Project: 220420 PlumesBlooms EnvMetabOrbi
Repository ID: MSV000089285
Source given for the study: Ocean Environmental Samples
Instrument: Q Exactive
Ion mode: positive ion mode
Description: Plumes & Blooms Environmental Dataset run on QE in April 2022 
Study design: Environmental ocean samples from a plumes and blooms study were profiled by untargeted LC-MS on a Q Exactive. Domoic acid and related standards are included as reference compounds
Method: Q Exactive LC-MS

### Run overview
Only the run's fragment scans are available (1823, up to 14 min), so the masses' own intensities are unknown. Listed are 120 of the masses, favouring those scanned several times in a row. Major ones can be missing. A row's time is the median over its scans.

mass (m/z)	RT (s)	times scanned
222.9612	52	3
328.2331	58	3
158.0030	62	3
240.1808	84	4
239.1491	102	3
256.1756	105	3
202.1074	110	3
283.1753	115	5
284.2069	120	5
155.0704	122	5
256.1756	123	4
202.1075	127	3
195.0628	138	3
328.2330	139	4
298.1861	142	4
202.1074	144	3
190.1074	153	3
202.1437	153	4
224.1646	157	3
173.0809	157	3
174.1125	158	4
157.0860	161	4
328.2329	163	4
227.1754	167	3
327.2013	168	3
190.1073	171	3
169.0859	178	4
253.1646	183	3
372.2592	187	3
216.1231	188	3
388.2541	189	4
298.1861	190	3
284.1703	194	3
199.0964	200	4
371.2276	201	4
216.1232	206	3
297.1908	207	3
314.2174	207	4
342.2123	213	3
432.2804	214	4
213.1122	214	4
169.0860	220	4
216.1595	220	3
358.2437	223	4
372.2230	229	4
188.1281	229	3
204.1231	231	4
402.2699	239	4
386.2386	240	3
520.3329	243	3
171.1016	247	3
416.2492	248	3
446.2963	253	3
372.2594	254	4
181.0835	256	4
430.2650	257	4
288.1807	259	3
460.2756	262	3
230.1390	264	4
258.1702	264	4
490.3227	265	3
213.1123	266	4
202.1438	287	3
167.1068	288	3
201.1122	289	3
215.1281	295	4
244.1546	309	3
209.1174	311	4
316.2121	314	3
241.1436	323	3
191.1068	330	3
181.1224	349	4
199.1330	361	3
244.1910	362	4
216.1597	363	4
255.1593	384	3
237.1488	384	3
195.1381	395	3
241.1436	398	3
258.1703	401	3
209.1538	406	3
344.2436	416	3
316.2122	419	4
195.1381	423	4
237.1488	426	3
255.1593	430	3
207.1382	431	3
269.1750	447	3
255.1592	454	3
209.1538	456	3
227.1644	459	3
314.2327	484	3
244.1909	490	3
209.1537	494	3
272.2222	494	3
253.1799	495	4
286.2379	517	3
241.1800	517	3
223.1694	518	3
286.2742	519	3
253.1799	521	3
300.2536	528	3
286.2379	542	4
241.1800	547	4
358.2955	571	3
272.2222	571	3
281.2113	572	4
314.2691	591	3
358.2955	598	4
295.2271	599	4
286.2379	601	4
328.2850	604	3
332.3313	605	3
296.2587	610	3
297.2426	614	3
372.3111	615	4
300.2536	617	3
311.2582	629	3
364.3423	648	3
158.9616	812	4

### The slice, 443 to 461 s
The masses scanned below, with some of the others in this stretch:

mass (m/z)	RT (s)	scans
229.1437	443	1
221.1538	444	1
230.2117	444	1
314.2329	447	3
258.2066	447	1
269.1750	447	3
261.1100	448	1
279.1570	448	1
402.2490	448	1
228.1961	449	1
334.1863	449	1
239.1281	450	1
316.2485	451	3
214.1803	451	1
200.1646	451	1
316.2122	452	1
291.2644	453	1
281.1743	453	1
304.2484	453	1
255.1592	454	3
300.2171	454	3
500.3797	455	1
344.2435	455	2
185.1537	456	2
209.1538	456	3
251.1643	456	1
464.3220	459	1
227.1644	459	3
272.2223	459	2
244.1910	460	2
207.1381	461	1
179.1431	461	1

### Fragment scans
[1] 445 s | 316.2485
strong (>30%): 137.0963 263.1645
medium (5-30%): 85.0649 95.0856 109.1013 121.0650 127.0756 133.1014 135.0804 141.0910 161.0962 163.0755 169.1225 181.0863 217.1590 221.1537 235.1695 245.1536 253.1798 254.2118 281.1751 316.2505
Ion C17H34NO4+, likely [M+NH4]+ of C17H30O4; structure open.
Peaks: 85.0649 C5H9O+; 95.0856 C7H11+; 109.1013 C8H13+; 121.0650 C8H9O+; 127.0756 C7H11O2+; 135.0804 C9H11O+; 137.0963 C9H13O+; 141.0910 C8H13O2+; 161.0962 C11H13O+; 163.0755 C10H11O2+; 169.1225 C10H17O2+; 217.1590 C15H21O+; 221.1537 C14H21O2+; 235.1695 C15H23O2+; 253.1798 C15H25O3+; 254.2118 C15H28NO2+ (loss of C2H6O2); 316.2505 C17H34NO4+ precursor

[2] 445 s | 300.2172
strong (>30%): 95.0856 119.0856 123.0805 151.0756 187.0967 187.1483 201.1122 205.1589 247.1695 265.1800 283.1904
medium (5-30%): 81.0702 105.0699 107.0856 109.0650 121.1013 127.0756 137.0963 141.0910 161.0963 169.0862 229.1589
The ion is C16H30NO4+.
Peaks: 81.0702 C6H9+; 95.0856 C7H11+; 105.0699 C8H9+; 107.0856 C8H11+; 109.0650 C7H9O+; 119.0856 C9H11+; 123.0805 C8H11O+; 127.0756 C7H11O2+; 137.0963 C9H13O+; 141.0910 C8H13O2+; 151.0756 C9H11O2+; 161.0963 C11H13O+; 169.0862 C9H13O3+; 187.0967 C9H15O4+; 187.1483 C14H19+; 201.1122 C10H17O4+ (loss of C6H13N); 205.1589 C14H21O+; 229.1589 C16H21O+; 247.1695 C16H23O2+ (loss of 2 H2O + NH3); 265.1800 C16H25O3+ (loss of H2O + NH3); 283.1904 C16H27O4+ (loss of NH3)

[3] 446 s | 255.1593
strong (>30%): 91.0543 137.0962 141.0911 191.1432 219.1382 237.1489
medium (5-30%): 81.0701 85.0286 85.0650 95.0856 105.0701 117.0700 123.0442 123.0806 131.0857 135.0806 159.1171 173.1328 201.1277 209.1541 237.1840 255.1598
The ion is C14H23O4+.
Peaks: 81.0701 C6H9+; 85.0286 C4H5O2+; 85.0650 C5H9O+; 91.0543 C7H7+; 95.0856 C7H11+; 105.0701 C8H9+; 117.0700 C9H9+; 123.0442 C7H7O2+; 123.0806 C8H11O+; 131.0857 C10H11+; 135.0806 C9H11O+; 137.0962 C9H13O+; 141.0911 C8H13O2+; 159.1171 C12H15+; 173.1328 C13H17+; 191.1432 C13H19O+ (loss of CH2O2 + H2O); 201.1277 C14H17O+ (loss of 3 H2O); 209.1541 C13H21O2+ (loss of CH2O2); 219.1382 C14H19O2+ (loss of 2 H2O); 237.1489 C14H21O3+ (loss of H2O); 255.1598 C14H23O4+ precursor

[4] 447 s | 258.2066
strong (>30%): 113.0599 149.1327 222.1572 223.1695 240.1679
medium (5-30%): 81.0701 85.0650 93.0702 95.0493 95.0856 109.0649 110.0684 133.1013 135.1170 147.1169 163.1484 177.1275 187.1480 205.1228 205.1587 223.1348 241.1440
Ion C14H28NO3+, likely [M+NH4]+ of C14H24O3; structure open.
Peaks: 81.0701 C6H9+; 85.0650 C5H9O+; 93.0702 C7H9+; 95.0493 C6H7O+; 95.0856 C7H11+; 109.0649 C7H9O+; 113.0599 C6H9O2+; 135.1170 C10H15+; 147.1169 C11H15+; 149.1327 C11H17+; 163.1484 C12H19+; 177.1275 C12H17O+; 187.1480 C14H19+; 205.1587 C14H21O+ (loss of 2 H2O + NH3); 223.1695 C14H23O2+ (loss of H2O + NH3)

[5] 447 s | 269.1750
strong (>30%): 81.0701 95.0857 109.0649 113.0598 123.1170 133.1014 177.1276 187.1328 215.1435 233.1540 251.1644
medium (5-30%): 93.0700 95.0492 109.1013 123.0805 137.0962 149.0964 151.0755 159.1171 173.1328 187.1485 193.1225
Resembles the [M+H-H2O]+ spectrum of FA 18:2;O3 (m/z 311.2217); the precursor differs by -C3H6. 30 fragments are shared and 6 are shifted. Ion formula C15H25O4+. The scaffold is a hypothesis.
Peaks: 81.0701 C6H9+; 93.0700 C7H9+; 95.0492 C6H7O+; 95.0857 C7H11+; 109.0649 C7H9O+; 109.1013 C8H13+; 123.0805 C8H11O+; 123.1170 C9H15+; 137.0962 C9H13O+; 149.0964 C10H13O+; 159.1171 C12H15+; 173.1328 C13H17+; 177.1276 C12H17O+ (loss of C3H8O3); 187.1485 C14H19+; 193.1225 C12H17O2+ (loss of C3H8O2); 215.1435 C15H19O+ (loss of 3 H2O); 233.1540 C15H21O2+ (loss of 2 H2O); 251.1644 C15H23O3+ (loss of H2O)

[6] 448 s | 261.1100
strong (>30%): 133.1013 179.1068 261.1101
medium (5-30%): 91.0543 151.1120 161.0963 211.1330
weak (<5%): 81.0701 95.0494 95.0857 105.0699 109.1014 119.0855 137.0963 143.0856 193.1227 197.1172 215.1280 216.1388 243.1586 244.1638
Ion C13H18NaO4+, likely [M+Na]+ of C13H18O4; structure open.
Peaks: 81.0701 C6H9+; 91.0543 C7H7+; 105.0699 C8H9+; 109.1014 C8H13+; 119.0855 C9H11+; 137.0963 C9H13O+; 143.0856 C11H11+; 151.1120 C10H15O+; 161.0963 C11H13O+; 179.1068 C11H15O2+ (loss of C2H3NaO2); 197.1172 C11H17O3+ (loss of C2HNaO); 261.1101 C13H18NaO4+ precursor

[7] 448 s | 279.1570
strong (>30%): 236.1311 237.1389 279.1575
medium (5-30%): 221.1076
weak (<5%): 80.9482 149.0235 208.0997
The ion is C14H24NaO4+. This ion alone may not settle the call.

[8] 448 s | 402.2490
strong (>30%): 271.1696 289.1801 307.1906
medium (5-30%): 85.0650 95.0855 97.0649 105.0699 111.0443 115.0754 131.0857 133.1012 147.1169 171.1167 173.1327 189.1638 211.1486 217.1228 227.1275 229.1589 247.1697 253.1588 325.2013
Ion C20H36NO7+, likely [M+NH4]+ of C20H32O7; structure open.
Peaks: 85.0650 C5H9O+; 95.0855 C7H11+; 97.0649 C6H9O+; 105.0699 C8H9+; 111.0443 C6H7O2+; 115.0754 C6H11O2+; 131.0857 C10H11+; 147.1169 C11H15+; 171.1167 C13H15+; 173.1327 C13H17+; 189.1638 C14H21+; 211.1486 C16H19+; 217.1228 C14H17O2+; 227.1275 C12H19O4+; 253.1588 C18H21O+; 271.1696 C18H23O2+; 289.1801 C18H25O3+; 307.1906 C18H27O4+; 325.2013 C18H29O5+ (loss of C2H7NO2)

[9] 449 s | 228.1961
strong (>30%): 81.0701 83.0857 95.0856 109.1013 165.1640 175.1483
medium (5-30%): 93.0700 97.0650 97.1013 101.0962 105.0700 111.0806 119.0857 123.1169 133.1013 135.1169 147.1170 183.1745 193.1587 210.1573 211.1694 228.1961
The ion is C13H26NO2+. Likely class: Fatty Acyls.
Peaks: 81.0701 C6H9+; 83.0857 C6H11+; 93.0700 C7H9+; 95.0856 C7H11+; 97.0650 C6H9O+; 97.1013 C7H13+; 101.0962 C6H13O+; 105.0700 C8H9+; 109.1013 C8H13+; 111.0806 C7H11O+; 119.0857 C9H11+; 123.1169 C9H15+; 135.1169 C10H15+; 147.1170 C11H15+; 165.1640 C12H21+ (loss of CH5NO2); 175.1483 C13H19+ (loss of 2 H2O + NH3); 183.1745 C12H23O+ (loss of CH3NO); 193.1587 C13H21O+ (loss of H2O + NH3); 211.1694 C13H23O2+ (loss of NH3); 228.1961 C13H26NO2+ precursor

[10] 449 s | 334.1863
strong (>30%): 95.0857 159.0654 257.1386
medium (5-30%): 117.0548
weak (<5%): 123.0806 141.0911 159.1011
The ion is C15H28NO7+.
Peaks: 95.0857 C7H11+; 117.0548 C5H9O3+; 123.0806 C8H11O+; 141.0911 C8H13O2+; 159.0654 C7H11O4+; 159.1011 C8H15O3+; 257.1386 C13H21O5+ (loss of C2H7NO2)

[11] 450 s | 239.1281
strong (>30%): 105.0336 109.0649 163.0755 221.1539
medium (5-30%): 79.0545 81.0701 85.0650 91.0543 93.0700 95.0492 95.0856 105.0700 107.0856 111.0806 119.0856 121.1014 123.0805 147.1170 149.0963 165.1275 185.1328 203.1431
Appears at about the same time as scan 6, and the two masses fit one molecule, C13H18O4, as [M+Na]+ there and [M+H]+ here. The ion is then C13H19O4+.
Peaks: 79.0545 C6H7+; 81.0701 C6H9+; 85.0650 C5H9O+; 91.0543 C7H7+; 93.0700 C7H9+; 95.0492 C6H7O+; 95.0856 C7H11+; 105.0336 C7H5O+; 105.0700 C8H9+; 107.0856 C8H11+; 109.0649 C7H9O+; 111.0806 C7H11O+; 119.0856 C9H11+; 123.0805 C8H11O+; 147.1170 C11H15+ (loss of C2H4O4); 149.0963 C10H13O+ (loss of C3H6O3); 163.0755 C10H11O2+ (loss of C3H8O2); 165.1275 C11H17O+ (loss of C2H2O3)

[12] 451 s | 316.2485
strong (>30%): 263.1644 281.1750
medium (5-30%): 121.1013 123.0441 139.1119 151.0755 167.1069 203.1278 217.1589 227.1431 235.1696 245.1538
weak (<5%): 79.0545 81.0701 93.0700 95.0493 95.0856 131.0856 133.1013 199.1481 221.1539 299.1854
The ion is C17H34NO4+. This scan alone may not settle the call. Much of the strong signal is not assigned to this ion.

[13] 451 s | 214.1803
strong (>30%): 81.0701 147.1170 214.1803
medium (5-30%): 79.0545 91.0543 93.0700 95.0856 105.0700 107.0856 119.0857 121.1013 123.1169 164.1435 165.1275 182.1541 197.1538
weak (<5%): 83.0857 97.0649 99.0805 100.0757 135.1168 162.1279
The ion is C12H24NO2+.
Peaks: 79.0545 C6H7+; 81.0701 C6H9+; 83.0857 C6H11+; 91.0543 C7H7+; 93.0700 C7H9+; 95.0856 C7H11+; 97.0649 C6H9O+; 99.0805 C6H11O+; 100.0757 C5H10NO+; 105.0700 C8H9+; 107.0856 C8H11+; 119.0857 C9H11+; 123.1169 C9H15+ (loss of C3H9NO2); 135.1168 C10H15+; 147.1170 C11H15+; 162.1279 C11H16N+; 164.1435 C11H18N+; 165.1275 C11H17O+; 182.1541 C11H20NO+ (loss of CH4O); 197.1538 C12H21O2+ (loss of NH3); 214.1803 C12H24NO2+ precursor

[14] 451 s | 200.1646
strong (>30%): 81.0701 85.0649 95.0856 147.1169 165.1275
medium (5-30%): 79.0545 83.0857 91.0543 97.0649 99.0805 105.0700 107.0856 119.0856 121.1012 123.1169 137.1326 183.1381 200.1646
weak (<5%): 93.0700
The ion is C11H22NO2+.
Peaks: 79.0545 C6H7+; 81.0701 C6H9+; 83.0857 C6H11+; 85.0649 C5H9O+; 91.0543 C7H7+; 93.0700 C7H9+; 95.0856 C7H11+; 97.0649 C6H9O+; 99.0805 C6H11O+; 105.0700 C8H9+; 107.0856 C8H11+; 119.0856 C9H11+; 123.1169 C9H15+ (loss of C2H7NO2); 137.1326 C10H17+ (loss of CH5NO2); 147.1169 C11H15+ (loss of 2 H2O + NH3); 165.1275 C11H17O+ (loss of H2O + NH3); 183.1381 C11H19O2+ (loss of NH3); 200.1646 C11H22NO2+ precursor

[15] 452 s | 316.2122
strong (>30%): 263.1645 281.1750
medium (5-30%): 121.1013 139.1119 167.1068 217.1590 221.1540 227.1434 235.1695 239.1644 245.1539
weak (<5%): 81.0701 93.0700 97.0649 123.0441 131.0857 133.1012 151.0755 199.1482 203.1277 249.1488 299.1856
The ion is C16H30NO5+.
Peaks: 81.0701 C6H9+; 123.0441 C7H7O2+; 131.0857 C10H11+; 139.1119 C9H15O+; 151.0755 C9H11O2+; 167.1068 C10H15O2+; 199.1482 C15H19+; 203.1277 C10H19O4+; 217.1590 C15H21O+; 221.1540 C14H21O2+; 227.1434 C16H19O+; 235.1695 C15H23O2+; 239.1644 C14H23O3+ (loss of C2H7NO2); 245.1539 C16H21O2+; 249.1488 C15H21O3+; 263.1645 C16H23O3+ (loss of 2 H2O + NH3); 281.1750 C16H25O4+ (loss of H2O + NH3); 299.1856 C16H27O5+ (loss of NH3)

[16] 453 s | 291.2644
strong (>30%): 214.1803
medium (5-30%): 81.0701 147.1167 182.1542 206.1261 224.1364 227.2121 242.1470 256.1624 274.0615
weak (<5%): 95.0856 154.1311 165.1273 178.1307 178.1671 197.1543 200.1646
Small ions: 81.0701 C6H9+.

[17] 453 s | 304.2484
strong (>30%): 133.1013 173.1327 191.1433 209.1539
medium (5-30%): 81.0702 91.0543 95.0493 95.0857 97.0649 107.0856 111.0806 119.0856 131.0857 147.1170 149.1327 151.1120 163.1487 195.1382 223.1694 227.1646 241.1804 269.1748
Ion formula probably C16H34NO4+.
Peaks: 81.0702 C6H9+; 91.0543 C7H7+; 95.0493 C6H7O+; 95.0857 C7H11+; 97.0649 C6H9O+; 107.0856 C8H11+; 111.0806 C7H11O+; 119.0856 C9H11+; 131.0857 C10H11+; 147.1170 C11H15+; 149.1327 C11H17+; 151.1120 C10H15O+; 163.1487 C12H19+; 173.1327 C13H17+; 191.1433 C13H19O+; 209.1539 C13H21O2+; 223.1694 C14H23O2+; 227.1646 C13H23O3+; 241.1804 C14H25O3+

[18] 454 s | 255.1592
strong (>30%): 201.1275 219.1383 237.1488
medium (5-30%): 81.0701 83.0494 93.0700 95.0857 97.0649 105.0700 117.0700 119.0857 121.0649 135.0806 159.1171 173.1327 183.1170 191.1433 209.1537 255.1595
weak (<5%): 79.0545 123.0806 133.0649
The ion is C14H23O4+.
Peaks: 79.0545 C6H7+; 81.0701 C6H9+; 83.0494 C5H7O+; 93.0700 C7H9+; 95.0857 C7H11+; 97.0649 C6H9O+; 105.0700 C8H9+; 117.0700 C9H9+; 119.0857 C9H11+; 121.0649 C8H9O+; 123.0806 C8H11O+; 133.0649 C9H9O+; 135.0806 C9H11O+; 159.1171 C12H15+; 173.1327 C13H17+; 183.1170 C14H15+; 191.1433 C13H19O+ (loss of CH2O2 + H2O); 201.1275 C14H17O+ (loss of 3 H2O); 209.1537 C13H21O2+ (loss of CH2O2); 219.1383 C14H19O2+ (loss of 2 H2O); 237.1488 C14H21O3+ (loss of H2O); 255.1595 C14H23O4+ precursor

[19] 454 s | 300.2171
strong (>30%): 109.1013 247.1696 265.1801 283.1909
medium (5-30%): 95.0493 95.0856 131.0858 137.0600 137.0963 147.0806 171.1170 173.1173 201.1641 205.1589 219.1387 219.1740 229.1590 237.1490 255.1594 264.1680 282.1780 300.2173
Ion C16H30NO4+, likely [M+NH4]+ of C16H26O4; structure open.
Peaks: 95.0493 C6H7O+; 95.0856 C7H11+; 109.1013 C8H13+; 131.0858 C10H11+; 137.0600 C8H9O2+; 137.0963 C9H13O+; 147.0806 C10H11O+; 171.1170 C13H15+; 173.1173 C9H17O3+; 201.1641 C15H21+; 205.1589 C14H21O+; 219.1387 C14H19O2+; 219.1740 C15H23O+; 229.1590 C16H21O+; 237.1490 C14H21O3+; 247.1696 C16H23O2+ (loss of 2 H2O + NH3); 255.1594 C14H23O4+ (loss of C2H7N); 265.1801 C16H25O3+ (loss of H2O + NH3); 283.1909 C16H27O4+ (loss of NH3); 300.2173 C16H30NO4+ precursor

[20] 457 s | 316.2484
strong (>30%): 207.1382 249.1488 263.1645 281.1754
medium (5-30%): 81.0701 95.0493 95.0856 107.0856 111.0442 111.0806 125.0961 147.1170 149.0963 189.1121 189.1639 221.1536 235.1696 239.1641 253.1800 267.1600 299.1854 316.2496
The ion is C17H34NO4+. This scan alone may not settle the call. Much of the strong signal is not assigned to this ion.

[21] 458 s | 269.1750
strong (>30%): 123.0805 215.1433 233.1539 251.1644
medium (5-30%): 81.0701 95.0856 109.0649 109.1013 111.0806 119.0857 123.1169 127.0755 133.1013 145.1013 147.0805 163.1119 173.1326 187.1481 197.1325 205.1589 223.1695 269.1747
The ion is C15H25O4+.
Peaks: 81.0701 C6H9+; 95.0856 C7H11+; 109.0649 C7H9O+; 109.1013 C8H13+; 111.0806 C7H11O+; 119.0857 C9H11+; 123.0805 C8H11O+; 123.1169 C9H15+; 127.0755 C7H11O2+; 145.1013 C11H13+; 147.0805 C10H11O+; 163.1119 C11H15O+; 173.1326 C13H17+; 187.1481 C14H19+; 197.1325 C15H17+; 205.1589 C14H21O+ (loss of CH2O2 + H2O); 215.1433 C15H19O+ (loss of 3 H2O); 223.1695 C14H23O2+ (loss of CH2O2); 233.1539 C15H21O2+ (loss of 2 H2O); 251.1644 C15H23O3+ (loss of H2O); 269.1747 C15H25O4+ precursor

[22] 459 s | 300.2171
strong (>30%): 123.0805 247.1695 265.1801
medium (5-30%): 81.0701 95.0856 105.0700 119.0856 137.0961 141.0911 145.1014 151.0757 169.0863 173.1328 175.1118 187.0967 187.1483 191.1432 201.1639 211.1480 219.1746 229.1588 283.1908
Ion C16H30NO4+, likely [M+NH4]+ of C16H26O4; structure open.
Peaks: 81.0701 C6H9+; 95.0856 C7H11+; 105.0700 C8H9+; 119.0856 C9H11+; 123.0805 C8H11O+; 137.0961 C9H13O+; 141.0911 C8H13O2+; 145.1014 C11H13+; 151.0757 C9H11O2+; 169.0863 C9H13O3+; 173.1328 C13H17+; 187.0967 C9H15O4+; 187.1483 C14H19+; 191.1432 C13H19O+; 201.1639 C15H21+; 211.1480 C16H19+; 219.1746 C15H23O+; 229.1588 C16H21O+; 247.1695 C16H23O2+ (loss of 2 H2O + NH3); 265.1801 C16H25O3+ (loss of H2O + NH3); 283.1908 C16H27O4+ (loss of NH3)

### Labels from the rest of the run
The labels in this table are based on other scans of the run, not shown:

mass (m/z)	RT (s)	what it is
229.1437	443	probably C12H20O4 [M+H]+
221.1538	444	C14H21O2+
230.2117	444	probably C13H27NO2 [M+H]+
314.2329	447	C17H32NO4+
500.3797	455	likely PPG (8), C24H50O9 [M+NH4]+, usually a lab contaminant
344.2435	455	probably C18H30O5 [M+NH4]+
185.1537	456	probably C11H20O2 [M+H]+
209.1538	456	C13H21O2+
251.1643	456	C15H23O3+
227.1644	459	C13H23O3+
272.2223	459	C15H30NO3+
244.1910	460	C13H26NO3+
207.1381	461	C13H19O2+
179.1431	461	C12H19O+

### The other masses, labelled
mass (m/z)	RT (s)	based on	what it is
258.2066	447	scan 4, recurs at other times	probably C14H24O3 [M+NH4]+ (perhaps background, or a peak's tail)
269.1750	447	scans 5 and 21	C15H25O4+
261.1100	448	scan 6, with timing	probably [M+Na]+ of the molecule that gives 239.1281 (C13H18O4)
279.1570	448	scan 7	probably C14H24NaO4+
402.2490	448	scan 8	probably C20H32O7 [M+NH4]+
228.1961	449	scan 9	C13H26NO2+
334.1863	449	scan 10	C15H28NO7+
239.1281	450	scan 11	probably C13H18O4 [M+H]+
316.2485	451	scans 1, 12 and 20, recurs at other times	probably C17H30O4 [M+NH4]+ (perhaps background, or a peak's tail)
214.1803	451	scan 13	C12H24NO2+
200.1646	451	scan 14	C11H22NO2+
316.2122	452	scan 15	C16H30NO5+
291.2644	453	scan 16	no label
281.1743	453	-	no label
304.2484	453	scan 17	tentatively C16H34NO4+
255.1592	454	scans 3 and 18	C14H23O4+
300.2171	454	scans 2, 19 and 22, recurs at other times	probably C16H26O4 [M+NH4]+ (perhaps background, or a peak's tail)
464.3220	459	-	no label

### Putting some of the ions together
- At 450 s, 2 masses probably come from one molecule, C13H18O4: 239.1281 [M+H]+ and 261.1100 [M+Na]+.